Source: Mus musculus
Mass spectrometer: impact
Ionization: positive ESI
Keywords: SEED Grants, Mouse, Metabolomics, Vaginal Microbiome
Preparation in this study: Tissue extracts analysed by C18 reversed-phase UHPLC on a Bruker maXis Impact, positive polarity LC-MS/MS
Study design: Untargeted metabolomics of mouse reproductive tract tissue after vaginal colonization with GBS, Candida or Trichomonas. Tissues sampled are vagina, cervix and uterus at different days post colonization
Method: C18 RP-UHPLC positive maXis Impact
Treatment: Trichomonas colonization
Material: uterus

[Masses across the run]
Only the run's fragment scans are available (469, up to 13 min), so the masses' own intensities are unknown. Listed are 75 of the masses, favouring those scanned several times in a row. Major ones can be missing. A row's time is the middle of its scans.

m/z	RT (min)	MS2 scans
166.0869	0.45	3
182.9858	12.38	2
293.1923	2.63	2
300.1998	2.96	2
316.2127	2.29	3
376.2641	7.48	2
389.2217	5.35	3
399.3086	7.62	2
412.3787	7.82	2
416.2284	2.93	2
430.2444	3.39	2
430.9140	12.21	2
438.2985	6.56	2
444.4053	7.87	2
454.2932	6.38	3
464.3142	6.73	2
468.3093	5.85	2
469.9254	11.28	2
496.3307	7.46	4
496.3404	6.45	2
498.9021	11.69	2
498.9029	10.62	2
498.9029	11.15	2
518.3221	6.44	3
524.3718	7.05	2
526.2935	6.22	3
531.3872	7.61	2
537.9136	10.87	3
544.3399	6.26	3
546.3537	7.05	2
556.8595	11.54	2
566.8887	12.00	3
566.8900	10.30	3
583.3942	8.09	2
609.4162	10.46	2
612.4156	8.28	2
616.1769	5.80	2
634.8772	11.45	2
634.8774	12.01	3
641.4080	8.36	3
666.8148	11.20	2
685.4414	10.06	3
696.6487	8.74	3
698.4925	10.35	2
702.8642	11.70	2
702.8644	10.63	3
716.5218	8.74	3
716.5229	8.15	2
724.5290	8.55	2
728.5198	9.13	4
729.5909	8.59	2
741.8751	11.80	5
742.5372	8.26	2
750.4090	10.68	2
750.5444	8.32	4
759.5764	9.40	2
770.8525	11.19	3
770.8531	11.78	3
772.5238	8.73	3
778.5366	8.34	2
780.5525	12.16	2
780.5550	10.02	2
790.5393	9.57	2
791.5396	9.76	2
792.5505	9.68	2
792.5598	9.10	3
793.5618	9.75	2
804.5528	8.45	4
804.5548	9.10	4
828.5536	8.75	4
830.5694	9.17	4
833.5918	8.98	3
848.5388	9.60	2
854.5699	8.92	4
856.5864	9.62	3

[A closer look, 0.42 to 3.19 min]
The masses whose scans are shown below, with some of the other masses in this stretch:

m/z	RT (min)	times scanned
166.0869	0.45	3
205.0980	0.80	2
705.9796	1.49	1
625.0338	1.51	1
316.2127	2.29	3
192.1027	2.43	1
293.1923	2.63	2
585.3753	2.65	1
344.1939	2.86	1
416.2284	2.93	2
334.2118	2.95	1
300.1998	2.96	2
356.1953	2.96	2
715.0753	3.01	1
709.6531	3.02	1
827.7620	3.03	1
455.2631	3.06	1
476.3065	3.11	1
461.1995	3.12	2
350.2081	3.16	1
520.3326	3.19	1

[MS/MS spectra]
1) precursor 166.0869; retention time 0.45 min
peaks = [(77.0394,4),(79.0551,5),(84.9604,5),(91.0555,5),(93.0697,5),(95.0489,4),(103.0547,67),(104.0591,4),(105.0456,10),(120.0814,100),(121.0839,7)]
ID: C9H11NO2, seen as [M+H]+. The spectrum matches Phenylalanine, NC(Cc1ccccc1)C(=O)O (MSI level 2).
Peak formulas, by exact mass:
- 79.0551: C6H7+ from *c1ccccc1
- 91.0555: C7H7+ benzyl/tropylium
- 93.0697: C7H9+ from *Cc1ccccc1
- 95.0489: C6H7O+ loss of C3H5NO
- 103.0547: C8H7+ loss of CH5NO2
- 120.0814: C8H10N+ phenylalanine immonium

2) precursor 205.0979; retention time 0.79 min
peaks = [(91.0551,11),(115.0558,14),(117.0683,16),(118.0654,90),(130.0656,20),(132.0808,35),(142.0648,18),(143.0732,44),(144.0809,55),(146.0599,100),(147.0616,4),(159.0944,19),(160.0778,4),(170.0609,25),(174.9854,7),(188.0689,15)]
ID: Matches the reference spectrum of Tryptophan. Formula C11H12N2O2, ion [M+H]+, structure NC(Cc1c[nH]c2ccccc12)C(=O)O.
Peak formulas, by exact mass:
- 91.0551: C7H7+
- 115.0558: C9H7+ loss of C2H6N2O2
- 118.0654: C8H8N+ from *c1c[nH]c2ccccc12
- 130.0656: C9H8N+ indolylmethyl (quinolinium)
- 132.0808: C9H10N+ from *Cc1c[nH]c2ccccc12
- 142.0648: C10H8N+ loss of CH5NO2
- 143.0732: C10H9N+•
- 144.0809: C10H10N+ loss of CH3NO2
- 146.0599: C9H8NO+ loss of C2H5NO
- 170.0609: C11H8NO+ loss of H2O + NH3

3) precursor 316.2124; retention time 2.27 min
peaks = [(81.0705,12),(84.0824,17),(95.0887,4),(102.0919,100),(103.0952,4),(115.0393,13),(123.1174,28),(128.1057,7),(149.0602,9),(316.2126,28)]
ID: C16H30NO5+; most likely C16H29NO5 as [M+H]+. No structure assigned. Confidence 0.90.
Candidates for C16H29NO5 [M+H]+, with the chance of each:
- COC(=O)CCC(=O)OCCN1C(C)(C)CC(O)CC1(C)C: 0.11
- CC1(C)CC(OC(=O)CCCC(=O)O)CC(C)(C)N1CCO (in silico): 0.03
- COC(=O)CCC(=O)OC1CC(C)(C)N(CCO)C(C)(C)C1 (in silico): 0.03
- other: 0.83
Peak formulas, by exact mass:
- 81.0705: C6H9+
- 102.0919: C5H12NO+
- 115.0393: C5H7O3+
- 123.1174: C9H15+
- 149.0602: C9H9O2+
- 316.2126: precursor

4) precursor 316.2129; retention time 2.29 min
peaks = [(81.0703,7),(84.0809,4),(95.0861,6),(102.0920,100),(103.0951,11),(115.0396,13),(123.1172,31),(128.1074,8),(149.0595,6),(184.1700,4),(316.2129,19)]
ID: C16H30NO5+; most likely C16H29NO5 as [M+H]+. No structure assigned. Confidence 0.90. Class: Fatty Acyls.
Candidates for C16H29NO5 [M+H]+, with the chance of each:
- COC(=O)CCC(=O)OCCN1C(C)(C)CC(O)CC1(C)C: 0.11
- CC1(C)CC(OC(=O)CCCC(=O)O)CC(C)(C)N1CCO (in silico): 0.03
- COC(=O)CCC(=O)OC1CC(C)(C)N(CCO)C(C)(C)C1 (in silico): 0.03
- other: 0.83
Peak formulas, by exact mass:
- 81.0703: C6H9+
- 95.0861: C7H11+
- 102.0920: C5H12NO+
- 115.0396: C5H7O3+
- 123.1172: C9H15+
- 128.1074: C7H14NO+
- 149.0595: C9H9O2+
- 316.2129: precursor

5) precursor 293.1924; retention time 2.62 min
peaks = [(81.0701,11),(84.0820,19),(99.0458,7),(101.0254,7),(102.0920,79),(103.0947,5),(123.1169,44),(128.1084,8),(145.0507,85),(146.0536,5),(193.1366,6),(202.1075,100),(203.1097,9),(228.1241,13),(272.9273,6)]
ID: Low-mass fragments fit 128.1084 C7H14NO+, 123.1169 C9H15+, 84.0820 C5H10N+, 81.0701 C6H9+.

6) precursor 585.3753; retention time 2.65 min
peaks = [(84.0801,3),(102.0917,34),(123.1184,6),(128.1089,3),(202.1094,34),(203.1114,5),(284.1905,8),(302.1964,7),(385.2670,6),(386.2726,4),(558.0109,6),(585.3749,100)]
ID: C30H53N2O9+; most likely C30H52N2O9 as [M+H]+. No structure assigned. Confidence 0.72.
Peak formulas, by exact mass:
- 84.0801: C5H10N+
- 102.0917: C5H12NO+
- 123.1184: C9H15+
- 202.1094: C9H16NO4+
- 284.1905: C18H24N2O+•
- 302.1964: C15H28NO5+
- 585.3749: precursor

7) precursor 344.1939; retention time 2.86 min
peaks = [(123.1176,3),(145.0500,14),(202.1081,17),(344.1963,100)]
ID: Best ion formula, uncertain: C17H27N3NaO3+. Another ion of the same compound would help confirm this. Confidence 0.69.
Peak formulas, by exact mass:
- 123.1176: C9H15+
- 145.0500: C7H8NNaO+•
- 202.1081: C10H15N2NaO+•
- 344.1963: precursor

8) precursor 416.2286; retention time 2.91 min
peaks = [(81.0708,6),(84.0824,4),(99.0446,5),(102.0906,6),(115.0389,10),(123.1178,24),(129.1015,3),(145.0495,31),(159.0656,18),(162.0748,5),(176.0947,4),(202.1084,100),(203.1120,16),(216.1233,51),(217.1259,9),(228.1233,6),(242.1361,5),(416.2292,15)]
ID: C20H34NO8+; most likely C20H33NO8 as [M+H]+. No structure assigned. Confidence 0.94.
Peak formulas, by exact mass:
- 81.0708: C6H9+
- 99.0446: C5H7O2+
- 102.0906: C5H12NO+
- 115.0389: C5H7O3+
- 123.1178: C9H15+
- 145.0495: C6H9O4+
- 159.0656: C7H11O4+
- 202.1084: C9H16NO4+
- 216.1233: C10H18NO4+
- 228.1233: C11H18NO4+
- 416.2292: precursor

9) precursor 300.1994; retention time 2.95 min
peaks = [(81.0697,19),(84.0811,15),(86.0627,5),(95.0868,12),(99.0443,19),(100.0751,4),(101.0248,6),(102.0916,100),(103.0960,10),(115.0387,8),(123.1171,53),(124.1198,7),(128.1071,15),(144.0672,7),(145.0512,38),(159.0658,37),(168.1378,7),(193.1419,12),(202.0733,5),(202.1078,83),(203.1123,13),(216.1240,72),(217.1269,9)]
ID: Probably not a sample metabolite as such: magnesium adduct ion, MgC12H31NO4Na+. Confidence 0.56.

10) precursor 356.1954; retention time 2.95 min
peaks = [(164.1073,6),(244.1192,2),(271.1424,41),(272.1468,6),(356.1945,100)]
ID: C18H27N3NaO3+; most likely C18H27N3O3 as [M+Na]+. No structure assigned. Another ion of the same compound would help confirm this. Confidence 0.85.
Peak formulas, by exact mass:
- 164.1073: C10H14NO+
- 271.1424: C14H20N2NaO2+ loss of C4H7NO
- 356.1945: precursor

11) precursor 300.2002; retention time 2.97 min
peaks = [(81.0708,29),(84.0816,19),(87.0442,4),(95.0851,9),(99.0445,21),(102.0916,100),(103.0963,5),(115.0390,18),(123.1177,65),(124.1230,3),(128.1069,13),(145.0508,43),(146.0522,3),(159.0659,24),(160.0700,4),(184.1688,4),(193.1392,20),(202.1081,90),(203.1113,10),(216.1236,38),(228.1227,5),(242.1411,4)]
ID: Probably not a sample metabolite as such: magnesium adduct ion, MgC12H31NO4Na+. Confidence 0.56.

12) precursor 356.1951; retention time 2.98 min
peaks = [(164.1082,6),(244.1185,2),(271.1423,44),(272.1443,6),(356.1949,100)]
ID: C18H27N3NaO3+; most likely C18H27N3O3 as [M+Na]+. No structure assigned. Another ion of the same compound would help confirm this. Confidence 0.85.
Peak formulas, by exact mass:
- 164.1082: C10H14NO+
- 271.1423: C14H20N2NaO2+ loss of C4H7NO
- 356.1949: precursor

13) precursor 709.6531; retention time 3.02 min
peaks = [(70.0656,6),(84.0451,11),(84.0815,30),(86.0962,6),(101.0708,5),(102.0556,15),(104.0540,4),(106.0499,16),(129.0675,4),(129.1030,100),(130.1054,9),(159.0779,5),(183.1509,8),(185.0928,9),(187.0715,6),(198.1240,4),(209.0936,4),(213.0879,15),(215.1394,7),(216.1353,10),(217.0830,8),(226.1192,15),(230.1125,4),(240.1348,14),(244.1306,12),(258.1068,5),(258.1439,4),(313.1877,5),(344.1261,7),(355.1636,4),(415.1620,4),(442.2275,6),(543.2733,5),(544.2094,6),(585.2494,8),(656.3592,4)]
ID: Low-mass fragments fit 106.0499 C3H8NO3+, 102.0556 C4H8NO2+, 101.0708 C4H9N2O+, 86.0962 C5H12N+, 84.0815 C5H10N+, 84.0451 C4H6NO+, 70.0656 C4H8N+.

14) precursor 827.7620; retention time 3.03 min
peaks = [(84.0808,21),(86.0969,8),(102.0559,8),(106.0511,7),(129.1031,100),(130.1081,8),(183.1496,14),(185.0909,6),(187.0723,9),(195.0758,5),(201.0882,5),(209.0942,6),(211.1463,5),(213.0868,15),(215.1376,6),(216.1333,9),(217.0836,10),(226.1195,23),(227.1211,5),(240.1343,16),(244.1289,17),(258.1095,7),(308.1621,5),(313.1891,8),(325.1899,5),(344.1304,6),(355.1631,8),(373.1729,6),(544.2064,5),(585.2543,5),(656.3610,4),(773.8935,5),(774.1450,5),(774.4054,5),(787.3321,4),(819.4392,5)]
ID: Low-mass fragments fit 106.0511 C3H8NO3+, 102.0559 C4H8NO2+, 86.0969 C5H12N+, 84.0808 C5H10N+.

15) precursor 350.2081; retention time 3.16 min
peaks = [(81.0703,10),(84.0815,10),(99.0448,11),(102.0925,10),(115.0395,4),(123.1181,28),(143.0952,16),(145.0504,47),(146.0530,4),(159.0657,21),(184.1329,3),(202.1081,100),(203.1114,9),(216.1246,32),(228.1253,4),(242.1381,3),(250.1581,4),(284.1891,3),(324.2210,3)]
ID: C18H28N3O4+; most likely C18H27N3O4 as [M+H]+. No structure assigned. A better scan would help confirm this. Confidence 0.74.
Candidates for C18H27N3O4 [M+H]+, with the chance of each:
- Leu-Ala-Phe, CC(C)CC(N)C(=O)NC(C)C(=O)NC(Cc1ccccc1)C(=O)O: 0.06
- Phe-Ala-Ile, CCC(C)C(NC(=O)C(C)NC(=O)C(N)Cc1ccccc1)C(=O)O: 0.06
- Phe-Ile-Ala, CCC(C)C(NC(=O)C(N)Cc1ccccc1)C(=O)NC(C)C(=O)O: 0.04
- Ala-Phe-Leu, CC(C)CC(NC(=O)C(Cc1ccccc1)NC(=O)C(C)N)C(=O)O: 0.04
- Phe-Leu-Ala, CC(C)CC(NC(=O)C(N)Cc1ccccc1)C(=O)NC(C)C(=O)O: 0.04
- other: 0.76
Peak formulas, by exact mass:
- 81.0703: C6H9+
- 84.0815: C5H10N+
- 99.0448: C5H7O2+
- 102.0925: C5H12NO+
- 115.0395: C5H7O3+
- 123.1181: C9H15+
- 145.0504: C6H9O4+
- 159.0657: C7H11O4+
- 202.1081: C9H16NO4+
- 216.1246: C10H18NO4+

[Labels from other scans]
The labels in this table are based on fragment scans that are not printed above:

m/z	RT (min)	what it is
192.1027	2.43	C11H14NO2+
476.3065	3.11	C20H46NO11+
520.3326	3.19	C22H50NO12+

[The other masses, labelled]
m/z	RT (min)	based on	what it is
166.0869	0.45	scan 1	putatively Phenylalanine, C9H11NO2 [M+H]+
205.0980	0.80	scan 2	putatively Tryptophan, C11H12N2O2 [M+H]+
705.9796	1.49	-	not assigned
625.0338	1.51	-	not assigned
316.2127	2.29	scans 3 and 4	probably C16H29NO5 [M+H]+
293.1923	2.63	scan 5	not assigned
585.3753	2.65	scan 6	probably C30H52N2O9 [M+H]+
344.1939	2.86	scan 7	tentatively C17H27N3NaO3+
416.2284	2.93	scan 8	probably C20H33NO8 [M+H]+
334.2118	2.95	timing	probably [M+H]+ of the molecule that gives 356.1953 (C18H27N3O3)
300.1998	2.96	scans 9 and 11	probably a magnesium adduct ion
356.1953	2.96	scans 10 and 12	probably C18H27N3O3 [M+Na]+
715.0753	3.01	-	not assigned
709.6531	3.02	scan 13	not assigned
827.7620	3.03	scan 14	not assigned
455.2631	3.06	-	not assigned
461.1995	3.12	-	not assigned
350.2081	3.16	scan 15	probably C18H27N3O4 [M+H]+

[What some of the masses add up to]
- At 2.96 min, 2 masses probably come from one molecule, C18H27N3O3: 356.1953 [M+Na]+ and 334.2118 [M+H]+.